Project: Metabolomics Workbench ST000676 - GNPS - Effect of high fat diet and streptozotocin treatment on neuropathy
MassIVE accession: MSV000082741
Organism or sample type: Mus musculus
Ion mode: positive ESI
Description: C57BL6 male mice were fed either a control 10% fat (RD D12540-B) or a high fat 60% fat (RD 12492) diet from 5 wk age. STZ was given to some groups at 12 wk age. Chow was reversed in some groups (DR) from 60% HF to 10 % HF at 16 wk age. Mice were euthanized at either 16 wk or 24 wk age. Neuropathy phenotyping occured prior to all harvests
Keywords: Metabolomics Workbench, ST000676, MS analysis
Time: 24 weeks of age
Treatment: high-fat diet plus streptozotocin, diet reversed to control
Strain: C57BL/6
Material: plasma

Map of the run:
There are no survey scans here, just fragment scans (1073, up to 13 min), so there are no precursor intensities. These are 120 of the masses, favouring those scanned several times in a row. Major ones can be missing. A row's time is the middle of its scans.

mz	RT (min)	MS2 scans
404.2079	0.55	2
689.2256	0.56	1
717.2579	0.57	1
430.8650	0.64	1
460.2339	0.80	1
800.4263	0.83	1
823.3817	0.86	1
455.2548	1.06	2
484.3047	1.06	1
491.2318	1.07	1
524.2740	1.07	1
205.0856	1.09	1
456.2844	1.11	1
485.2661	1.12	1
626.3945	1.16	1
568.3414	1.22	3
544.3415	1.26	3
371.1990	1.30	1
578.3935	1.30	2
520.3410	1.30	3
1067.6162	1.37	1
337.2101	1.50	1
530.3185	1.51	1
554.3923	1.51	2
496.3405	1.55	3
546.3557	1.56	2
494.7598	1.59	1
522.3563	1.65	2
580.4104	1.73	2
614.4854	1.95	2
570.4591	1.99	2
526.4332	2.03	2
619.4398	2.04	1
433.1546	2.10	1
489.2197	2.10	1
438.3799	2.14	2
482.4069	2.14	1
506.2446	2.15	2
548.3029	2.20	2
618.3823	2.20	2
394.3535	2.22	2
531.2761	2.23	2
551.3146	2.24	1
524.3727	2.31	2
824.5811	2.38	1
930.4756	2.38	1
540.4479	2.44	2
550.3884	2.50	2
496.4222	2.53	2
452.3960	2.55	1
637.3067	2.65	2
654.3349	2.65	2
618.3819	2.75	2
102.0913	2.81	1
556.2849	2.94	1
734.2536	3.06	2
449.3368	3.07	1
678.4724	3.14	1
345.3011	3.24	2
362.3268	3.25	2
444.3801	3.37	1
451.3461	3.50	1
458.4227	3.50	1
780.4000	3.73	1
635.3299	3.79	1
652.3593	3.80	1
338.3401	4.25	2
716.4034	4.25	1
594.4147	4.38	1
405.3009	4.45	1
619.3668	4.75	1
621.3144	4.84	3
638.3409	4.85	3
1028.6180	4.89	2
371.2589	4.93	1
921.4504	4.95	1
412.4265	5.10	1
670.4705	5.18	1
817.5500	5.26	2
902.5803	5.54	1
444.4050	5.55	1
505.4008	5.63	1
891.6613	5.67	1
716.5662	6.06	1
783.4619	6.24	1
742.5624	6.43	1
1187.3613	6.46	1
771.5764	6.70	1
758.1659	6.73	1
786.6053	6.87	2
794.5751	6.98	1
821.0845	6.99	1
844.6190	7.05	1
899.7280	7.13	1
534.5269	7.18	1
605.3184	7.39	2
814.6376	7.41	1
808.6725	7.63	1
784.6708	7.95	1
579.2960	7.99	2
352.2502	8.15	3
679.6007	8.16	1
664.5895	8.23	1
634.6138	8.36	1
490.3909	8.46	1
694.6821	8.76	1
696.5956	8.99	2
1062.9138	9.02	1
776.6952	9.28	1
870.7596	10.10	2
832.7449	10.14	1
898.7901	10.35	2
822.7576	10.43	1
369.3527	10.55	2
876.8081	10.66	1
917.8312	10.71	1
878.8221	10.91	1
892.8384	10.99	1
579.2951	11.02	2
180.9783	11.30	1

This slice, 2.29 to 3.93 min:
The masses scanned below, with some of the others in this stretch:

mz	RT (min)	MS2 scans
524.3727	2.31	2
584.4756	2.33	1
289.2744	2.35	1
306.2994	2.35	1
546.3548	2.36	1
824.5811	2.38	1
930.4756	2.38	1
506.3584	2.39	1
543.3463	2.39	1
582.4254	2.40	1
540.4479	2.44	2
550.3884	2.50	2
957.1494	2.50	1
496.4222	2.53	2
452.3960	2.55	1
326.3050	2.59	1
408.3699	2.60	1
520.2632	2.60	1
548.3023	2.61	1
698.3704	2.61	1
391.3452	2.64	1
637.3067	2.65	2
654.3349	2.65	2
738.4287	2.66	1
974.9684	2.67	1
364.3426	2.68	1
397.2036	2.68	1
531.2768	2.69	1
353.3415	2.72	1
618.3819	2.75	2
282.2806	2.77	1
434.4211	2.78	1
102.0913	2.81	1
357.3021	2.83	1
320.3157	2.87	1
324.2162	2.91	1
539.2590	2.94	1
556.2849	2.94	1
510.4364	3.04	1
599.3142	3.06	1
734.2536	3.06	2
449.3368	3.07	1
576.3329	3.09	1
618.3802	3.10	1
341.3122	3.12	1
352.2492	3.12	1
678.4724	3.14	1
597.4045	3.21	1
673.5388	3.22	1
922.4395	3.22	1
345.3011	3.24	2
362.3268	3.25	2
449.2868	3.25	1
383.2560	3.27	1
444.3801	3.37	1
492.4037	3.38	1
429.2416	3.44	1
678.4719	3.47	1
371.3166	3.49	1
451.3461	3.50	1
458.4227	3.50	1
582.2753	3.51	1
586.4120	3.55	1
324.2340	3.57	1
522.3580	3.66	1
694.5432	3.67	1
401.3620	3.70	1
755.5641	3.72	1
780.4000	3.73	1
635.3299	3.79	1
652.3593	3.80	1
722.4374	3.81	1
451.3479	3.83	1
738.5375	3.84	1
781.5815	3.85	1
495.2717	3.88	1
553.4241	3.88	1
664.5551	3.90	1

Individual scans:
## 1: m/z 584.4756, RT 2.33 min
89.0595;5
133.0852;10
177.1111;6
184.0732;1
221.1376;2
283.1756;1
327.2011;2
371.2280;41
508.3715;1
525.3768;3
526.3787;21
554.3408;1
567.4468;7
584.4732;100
[M+NH4]+ of C30H62O9; a weak lead is CCCCCCCCCCCCCCOCCOCCOCCOCCOCCOCCOCCOCCO or something close to it. Estimated probability 0.51.
Peak assignments:
  89.0595 = C4H9O2+
  133.0852 = C6H13O3+
  177.1111 = C8H17O4+
  221.1376 = C10H21O5+
  327.2011 = C14H31O8+
  371.2280 = C16H35O9+
  567.4468 = C30H63O9+ loss of NH3
  584.4732 = precursor
Possible structures for C30H62O9 [M+NH4]+ (probability):
  CCCCCCCCCCCCCCOCCOCCOCCOCCOCCOCCOCCOCCO, p=0.39
  CCCCCCCCCCCCC(C)OCCOCCOCCOCCOCCOCCOCCOCCO (in silico), p=0.05
  none of these, p=0.56

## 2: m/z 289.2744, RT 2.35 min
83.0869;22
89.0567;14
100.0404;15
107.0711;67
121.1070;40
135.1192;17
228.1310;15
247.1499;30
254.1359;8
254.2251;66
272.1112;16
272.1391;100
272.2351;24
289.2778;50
Ion formula probably C17H37O3+. This scan alone may not settle the call.

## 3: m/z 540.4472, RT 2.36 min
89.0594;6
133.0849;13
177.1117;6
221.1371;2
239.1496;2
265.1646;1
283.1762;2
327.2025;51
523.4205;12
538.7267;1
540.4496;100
C28H62NO8+; most likely C28H58O8 as [M+NH4]+. No structure assigned. Estimated probability 0.87.
Peak assignments:
  327.2025 = C14H31O8+
  523.4205 = C28H59O8+ loss of NH3
  540.4496 = precursor
Possible structures for C28H58O8 [M+NH4]+ (probability):
  CCCCCCCCCCCCCCOCCOCCOCCOCCOCCOCCOCCO, p=0.26
  CCCCCCCCCCCCC(C)OCCOCCOCCOCCOCCOCCOCCO (in silico), p=0.06
  none of these, p=0.68

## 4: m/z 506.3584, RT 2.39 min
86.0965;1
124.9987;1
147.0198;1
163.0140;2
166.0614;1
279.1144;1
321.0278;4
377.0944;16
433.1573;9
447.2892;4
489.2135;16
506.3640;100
Ion formula probably C26H53NO6P+.

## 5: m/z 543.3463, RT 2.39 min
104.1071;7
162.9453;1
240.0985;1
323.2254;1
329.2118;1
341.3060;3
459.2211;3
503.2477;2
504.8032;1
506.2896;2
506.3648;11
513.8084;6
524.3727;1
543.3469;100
Ion formula probably C27H53NaO7P+. This ion alone may not settle the call.

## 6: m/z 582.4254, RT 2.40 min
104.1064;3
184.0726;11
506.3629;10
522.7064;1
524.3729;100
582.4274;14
Formula candidates: C29H60NO10+, score 0.08.

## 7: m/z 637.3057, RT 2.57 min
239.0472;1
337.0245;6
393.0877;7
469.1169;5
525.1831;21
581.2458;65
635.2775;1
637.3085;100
Ion formula probably C33H51O8P2+. This ion alone may not settle the call. Estimated probability 0.76.
Peak assignments:
  393.0877 = C15H23O8P2+
  469.1169 = C21H27O8P2+
  525.1831 = C25H35O8P2+
  581.2458 = C29H43O8P2+ loss of C4H8
  637.3085 = precursor

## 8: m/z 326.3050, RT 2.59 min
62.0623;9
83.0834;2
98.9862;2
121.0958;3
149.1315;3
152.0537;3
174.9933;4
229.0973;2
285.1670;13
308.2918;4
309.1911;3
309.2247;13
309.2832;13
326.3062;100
Ion formula probably C20H40NO2+.

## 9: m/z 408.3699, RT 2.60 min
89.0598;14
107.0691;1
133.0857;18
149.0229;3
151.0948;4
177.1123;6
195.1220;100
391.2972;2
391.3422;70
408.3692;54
[M+NH4]+ of C22H46O5; a weak lead is 2-[2-[2-(2-tetradecoxyethoxy)ethoxy]ethoxy]ethanol, CCCCCCCCCCCCCCOCCOCCOCCOCCO or something close to it. Estimated probability 0.51.
Peak assignments:
  195.1220 = C8H19O5+
  391.3422 = C22H47O5+ loss of NH3
  408.3692 = precursor

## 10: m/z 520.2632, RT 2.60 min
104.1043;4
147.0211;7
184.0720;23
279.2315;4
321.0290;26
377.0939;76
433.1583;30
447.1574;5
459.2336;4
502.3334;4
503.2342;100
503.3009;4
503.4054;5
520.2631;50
Mass differences fit NH3 to 503.2342. Formula candidates: C27H36F2N3O5+, score 0.14; C30H35FN3O4+, score 0.11.

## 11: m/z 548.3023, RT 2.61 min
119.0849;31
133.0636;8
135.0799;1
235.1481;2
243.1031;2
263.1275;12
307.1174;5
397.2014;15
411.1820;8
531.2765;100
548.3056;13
C33H42NO6+; most likely C33H38O6 as [M+NH4]+. No structure assigned. Estimated probability 0.90.
Peak assignments:
  119.0849 = C9H11+
  133.0636 = C9H9O+
  263.1275 = C15H19O4+
  307.1174 = C16H19O6+
  397.2014 = C24H29O5+
  411.1820 = C24H27O6+
  531.2765 = C33H39O6+ loss of NH3
  548.3056 = precursor

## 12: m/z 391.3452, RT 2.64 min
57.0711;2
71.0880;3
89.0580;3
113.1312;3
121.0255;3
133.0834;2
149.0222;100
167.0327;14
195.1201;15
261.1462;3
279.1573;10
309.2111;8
Elutes with scan 9, and the two masses fit one molecule, C22H46O5, as [M+NH4]+ there and [M+H]+ here. So this ion is probably C22H47O5+.

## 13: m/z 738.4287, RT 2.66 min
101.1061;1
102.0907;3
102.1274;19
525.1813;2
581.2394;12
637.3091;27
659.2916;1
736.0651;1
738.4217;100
Fragments with one fitting formula: 102.1274 C6H16N+. Formula candidates: C35H64NO15+, score 0.23.

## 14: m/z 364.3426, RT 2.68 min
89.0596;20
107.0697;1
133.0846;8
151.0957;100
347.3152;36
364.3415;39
Likely 2-[2-(2-tetradecoxyethoxy)ethoxy]ethanol, CCCCCCCCCCCCCCOCCOCCOCCO or a close isomer (C20H42O4, [M+NH4]+). Estimated probability 0.72.
Peak assignments:
  151.0957 = C6H15O4+
  347.3152 = C20H43O4+ loss of NH3
  364.3415 = precursor

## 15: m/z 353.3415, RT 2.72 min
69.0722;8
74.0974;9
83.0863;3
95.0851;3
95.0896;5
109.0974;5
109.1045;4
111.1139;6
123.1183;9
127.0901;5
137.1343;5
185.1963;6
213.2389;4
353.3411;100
Fragments with one fitting formula: 83.0863 C6H11+, 74.0974 C4H12N+.

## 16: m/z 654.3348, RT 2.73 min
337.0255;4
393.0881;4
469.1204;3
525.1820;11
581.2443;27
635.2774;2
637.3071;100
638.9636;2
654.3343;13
Tentatively CC(C)(C)c1ccc(OP2(=O)OCC3(CO2)COP(=O)(Oc2ccc(C(C)(C)C)cc2C(C)(C)C)OC3)c(C(C)(C)C)c1 (C33H50O8P2, [M+NH4]+). Estimated probability 0.63.
Peak assignments:
  525.1820 = C25H35O8P2+
  581.2443 = C29H43O8P2+ loss of C4H11N
  637.3071 = C33H51O8P2+ loss of NH3
  654.3343 = precursor
Possible structures for C33H50O8P2 [M+NH4]+ (probability):
  CC(C)(C)c1ccc(OP2(=O)OCC3(CO2)COP(=O)(Oc2ccc(C(C)(C)C)cc2C(C)(C)C)OC3)c(C(C)(C)C)c1, p=0.63
  none of these, p=0.37

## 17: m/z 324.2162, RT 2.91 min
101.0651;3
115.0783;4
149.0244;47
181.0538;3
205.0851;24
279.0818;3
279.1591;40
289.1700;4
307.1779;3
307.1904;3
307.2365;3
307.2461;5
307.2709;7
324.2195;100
Ion formula C18H30NO4+; adduct and structure open. This scan alone may not settle the call. Estimated probability 0.95.
Peak assignments:
  149.0244 = C8H5O3+
  279.1591 = C16H23O4+ loss of C2H7N
  307.1904 = C18H27O4+ loss of NH3
  324.2195 = precursor

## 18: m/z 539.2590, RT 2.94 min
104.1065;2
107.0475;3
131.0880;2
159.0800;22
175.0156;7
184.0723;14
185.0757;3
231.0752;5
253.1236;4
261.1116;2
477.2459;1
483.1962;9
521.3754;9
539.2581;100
Mass differences fit C4H8 to 483.1962. Fragments with one fitting formula: 104.1065 C5H14NO+.

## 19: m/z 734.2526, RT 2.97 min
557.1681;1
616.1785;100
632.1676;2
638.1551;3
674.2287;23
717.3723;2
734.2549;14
Mass differences fit C2H4O2 to 674.2287. Formula candidates: C31H44NO19+, score 0.10.

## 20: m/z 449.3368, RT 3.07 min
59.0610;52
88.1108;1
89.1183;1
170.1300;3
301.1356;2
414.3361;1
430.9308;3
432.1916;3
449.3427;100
Fragments with one fitting formula: 59.0610 C2H7N2+. Formula candidates: C26H45N2O4+, score 0.08.

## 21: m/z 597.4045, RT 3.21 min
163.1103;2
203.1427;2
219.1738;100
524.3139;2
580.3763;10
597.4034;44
Mass differences fit NH3 to 580.3763. Formula candidates: C34H53N4O5+, score 0.34; C39H53N2O3+, score 0.10.

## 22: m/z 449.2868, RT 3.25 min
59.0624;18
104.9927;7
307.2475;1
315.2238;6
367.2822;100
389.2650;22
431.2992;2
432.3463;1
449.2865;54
Mass differences fit C2H4O2 to 389.2650. Formula candidates: C21H41N2O8+, score 0.12.

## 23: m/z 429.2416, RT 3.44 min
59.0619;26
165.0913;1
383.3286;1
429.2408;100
Ion formula probably C24H38KO4+. This ion alone may not settle the call.

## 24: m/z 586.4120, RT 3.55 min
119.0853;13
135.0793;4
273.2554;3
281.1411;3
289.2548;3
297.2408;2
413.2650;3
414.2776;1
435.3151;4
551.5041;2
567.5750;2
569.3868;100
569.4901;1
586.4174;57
Formula candidates: C35H56NO6+, score 0.62. Top candidate: [M+NH4]+ of C35H52O6. If C35H56NO6+: peaks explained: 569.3868 C35H53O6+, 135.0793 C9H11O+, 119.0853 C9H11+.

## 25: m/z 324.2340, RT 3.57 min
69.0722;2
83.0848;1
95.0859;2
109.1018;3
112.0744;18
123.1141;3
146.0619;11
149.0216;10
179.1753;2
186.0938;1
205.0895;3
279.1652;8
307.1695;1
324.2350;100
Fragments with one fitting formula: 109.1018 C8H13+, 95.0859 C7H11+, 83.0848 C6H11+.

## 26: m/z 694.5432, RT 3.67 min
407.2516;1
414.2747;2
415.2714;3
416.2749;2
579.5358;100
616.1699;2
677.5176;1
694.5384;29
Ion formula probably C37H77NO8P+.

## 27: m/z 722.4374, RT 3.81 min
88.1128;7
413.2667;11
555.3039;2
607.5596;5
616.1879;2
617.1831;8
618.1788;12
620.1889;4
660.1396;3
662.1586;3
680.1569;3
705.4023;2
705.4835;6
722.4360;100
Mass differences fit NH3 to 705.4023. Fragments with one fitting formula: 88.1128 C5H14N+.

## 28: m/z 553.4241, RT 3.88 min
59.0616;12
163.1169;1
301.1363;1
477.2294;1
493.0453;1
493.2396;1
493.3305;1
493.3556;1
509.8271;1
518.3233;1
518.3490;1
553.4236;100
Ion formula probably C31H57N2O6+. This ion alone may not settle the call. Estimated probability 0.89.
Peak assignments:
  59.0616 = C2H7N2+
  301.1363 = C13H21N2O6+
  493.3556 = C29H49O6+ loss of C2H8N2
  553.4236 = precursor

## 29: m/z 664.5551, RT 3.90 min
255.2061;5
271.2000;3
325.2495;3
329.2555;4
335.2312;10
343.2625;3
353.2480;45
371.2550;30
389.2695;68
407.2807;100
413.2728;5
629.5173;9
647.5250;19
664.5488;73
Ion formula probably C40H74NO6+. Estimated probability 0.59.
Peak assignments:
  353.2480 = C24H33O2+
  407.2807 = C24H39O5+
  629.5173 = C40H69O5+ loss of H2O + NH3
  647.5250 = C40H71O6+ loss of NH3
  664.5488 = precursor

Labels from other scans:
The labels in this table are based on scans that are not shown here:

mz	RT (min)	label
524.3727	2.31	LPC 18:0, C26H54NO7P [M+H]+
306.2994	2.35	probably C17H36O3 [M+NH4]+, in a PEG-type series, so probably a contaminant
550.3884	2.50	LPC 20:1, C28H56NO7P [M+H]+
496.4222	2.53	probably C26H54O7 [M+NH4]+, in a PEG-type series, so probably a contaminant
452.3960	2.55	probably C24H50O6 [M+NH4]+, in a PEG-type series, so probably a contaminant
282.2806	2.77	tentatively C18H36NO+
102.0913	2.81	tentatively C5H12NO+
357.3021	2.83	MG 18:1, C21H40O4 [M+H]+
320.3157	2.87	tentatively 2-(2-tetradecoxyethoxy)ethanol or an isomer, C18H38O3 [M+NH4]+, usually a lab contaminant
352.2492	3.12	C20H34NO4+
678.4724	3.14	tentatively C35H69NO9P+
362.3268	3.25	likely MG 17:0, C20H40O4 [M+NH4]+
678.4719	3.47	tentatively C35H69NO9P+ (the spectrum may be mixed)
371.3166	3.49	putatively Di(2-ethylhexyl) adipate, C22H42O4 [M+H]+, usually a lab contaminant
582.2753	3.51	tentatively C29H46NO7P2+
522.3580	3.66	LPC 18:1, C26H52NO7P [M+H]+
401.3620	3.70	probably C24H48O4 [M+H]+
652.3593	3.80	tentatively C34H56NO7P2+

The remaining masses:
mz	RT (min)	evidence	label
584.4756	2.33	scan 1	tentatively CCCCCCCCCCCCCCOCCOCCOCCOCCOCCOCCOCCOCCO or an isomer, C30H62O9 [M+NH4]+, usually a lab contaminant
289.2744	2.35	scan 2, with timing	probably [M+H]+ of the molecule that gives 306.2994 (C17H36O3), in a PEG-type series, so probably a contaminant
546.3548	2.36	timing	probably [M+Na]+ of the molecule that gives 524.3727 (LPC 18:0)
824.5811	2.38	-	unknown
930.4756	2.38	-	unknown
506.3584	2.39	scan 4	tentatively C26H53NO6P+
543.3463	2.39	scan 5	tentatively C27H53NaO7P+
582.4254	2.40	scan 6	unknown
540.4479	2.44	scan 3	probably C28H58O8 [M+NH4]+, in a PEG-type series, so probably a contaminant
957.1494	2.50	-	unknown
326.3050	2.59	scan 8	tentatively C20H40NO2+
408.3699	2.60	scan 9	tentatively 2-[2-[2-(2-tetradecoxyethoxy)ethoxy]ethoxy]ethanol or an isomer, C22H46O5 [M+NH4]+, usually a lab contaminant
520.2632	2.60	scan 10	unknown
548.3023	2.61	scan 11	probably C33H38O6 [M+NH4]+
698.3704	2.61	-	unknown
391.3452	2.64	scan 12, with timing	probably [M+H]+ of the molecule that gives 408.3699 (C22H46O5), usually a lab contaminant
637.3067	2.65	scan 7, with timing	probably [M+H]+ of the molecule that gives 654.3349 (C33H50O8P2), usually a lab contaminant
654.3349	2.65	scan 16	tentatively CC(C)(C)c1ccc(OP2(=O)OCC3(CO2)COP(=O)(Oc2ccc(C(C)(C)C)cc2C(C)(C)C)OC3)c(C(C)(C)C)c1, C33H50O8P2 [M+NH4]+, usually a lab contaminant
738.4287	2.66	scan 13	unknown
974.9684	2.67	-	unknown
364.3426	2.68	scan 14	likely 2-[2-(2-tetradecoxyethoxy)ethoxy]ethanol or an isomer, C20H42O4 [M+NH4]+, usually a lab contaminant
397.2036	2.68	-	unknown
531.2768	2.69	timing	probably [M+H]+ of the molecule that gives 548.3023 (C33H38O6)
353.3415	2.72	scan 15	unknown
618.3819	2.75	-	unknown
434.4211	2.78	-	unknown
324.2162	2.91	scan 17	probably C18H30NO4+
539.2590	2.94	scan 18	unknown
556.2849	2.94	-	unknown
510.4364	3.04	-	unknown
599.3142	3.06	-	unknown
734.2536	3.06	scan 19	unknown
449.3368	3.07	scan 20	unknown
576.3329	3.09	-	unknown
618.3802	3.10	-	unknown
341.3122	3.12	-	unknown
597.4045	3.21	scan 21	unknown
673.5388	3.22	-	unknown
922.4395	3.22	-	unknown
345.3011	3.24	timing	probably [M+H]+ of the molecule that gives 362.3268 (likely MG 17:0)
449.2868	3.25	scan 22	unknown
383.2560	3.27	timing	probably [M+K]+ of the molecule that gives 362.3268 (likely MG 17:0)
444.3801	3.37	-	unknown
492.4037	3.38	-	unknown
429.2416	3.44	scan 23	tentatively C24H38KO4+
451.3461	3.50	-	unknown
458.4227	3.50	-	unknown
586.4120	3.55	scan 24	unknown
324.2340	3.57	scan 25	unknown
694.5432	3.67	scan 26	tentatively C37H77NO8P+
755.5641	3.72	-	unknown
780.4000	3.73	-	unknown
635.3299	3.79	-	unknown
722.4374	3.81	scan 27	unknown
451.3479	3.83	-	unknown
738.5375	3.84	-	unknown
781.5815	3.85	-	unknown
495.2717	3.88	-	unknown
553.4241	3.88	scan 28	tentatively C31H57N2O6+
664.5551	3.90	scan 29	tentatively C40H74NO6+

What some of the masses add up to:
- At 2.31 min, 2 masses probably come from one molecule, LPC 18:0 (C26H54NO7P): 524.3727 [M+H]+ and 546.3548 [M+Na]+.
- At 2.35 min, 2 masses probably come from one molecule, C17H36O3, in a PEG-type series, so probably a contaminant: 306.2994 [M+NH4]+ and 289.2744 [M+H]+.
- At 2.60 min, 2 masses probably come from one molecule, tentatively 2-[2-[2-(2-tetradecoxyethoxy)ethoxy]ethoxy]ethanol or an isomer (C22H46O5), usually a lab contaminant: 408.3699 [M+NH4]+ and 391.3452 [M+H]+.
- At 2.61 min, 2 masses probably come from one molecule, C33H38O6: 548.3023 [M+NH4]+ and 531.2768 [M+H]+.
- At 2.65 min, 2 masses probably come from one molecule, tentatively CC(C)(C)c1ccc(OP2(=O)OCC3(CO2)COP(=O)(Oc2ccc(C(C)(C)C)cc2C(C)(C)C)OC3)c(C(C)(C)C)c1 (C33H50O8P2), usually a lab contaminant: 654.3349 [M+NH4]+ and 637.3067 [M+H]+.
- At 3.25 min, 3 masses probably come from one molecule, likely MG 17:0 (C20H40O4): 362.3268 [M+NH4]+, 345.3011 [M+H]+ and 383.2560 [M+K]+.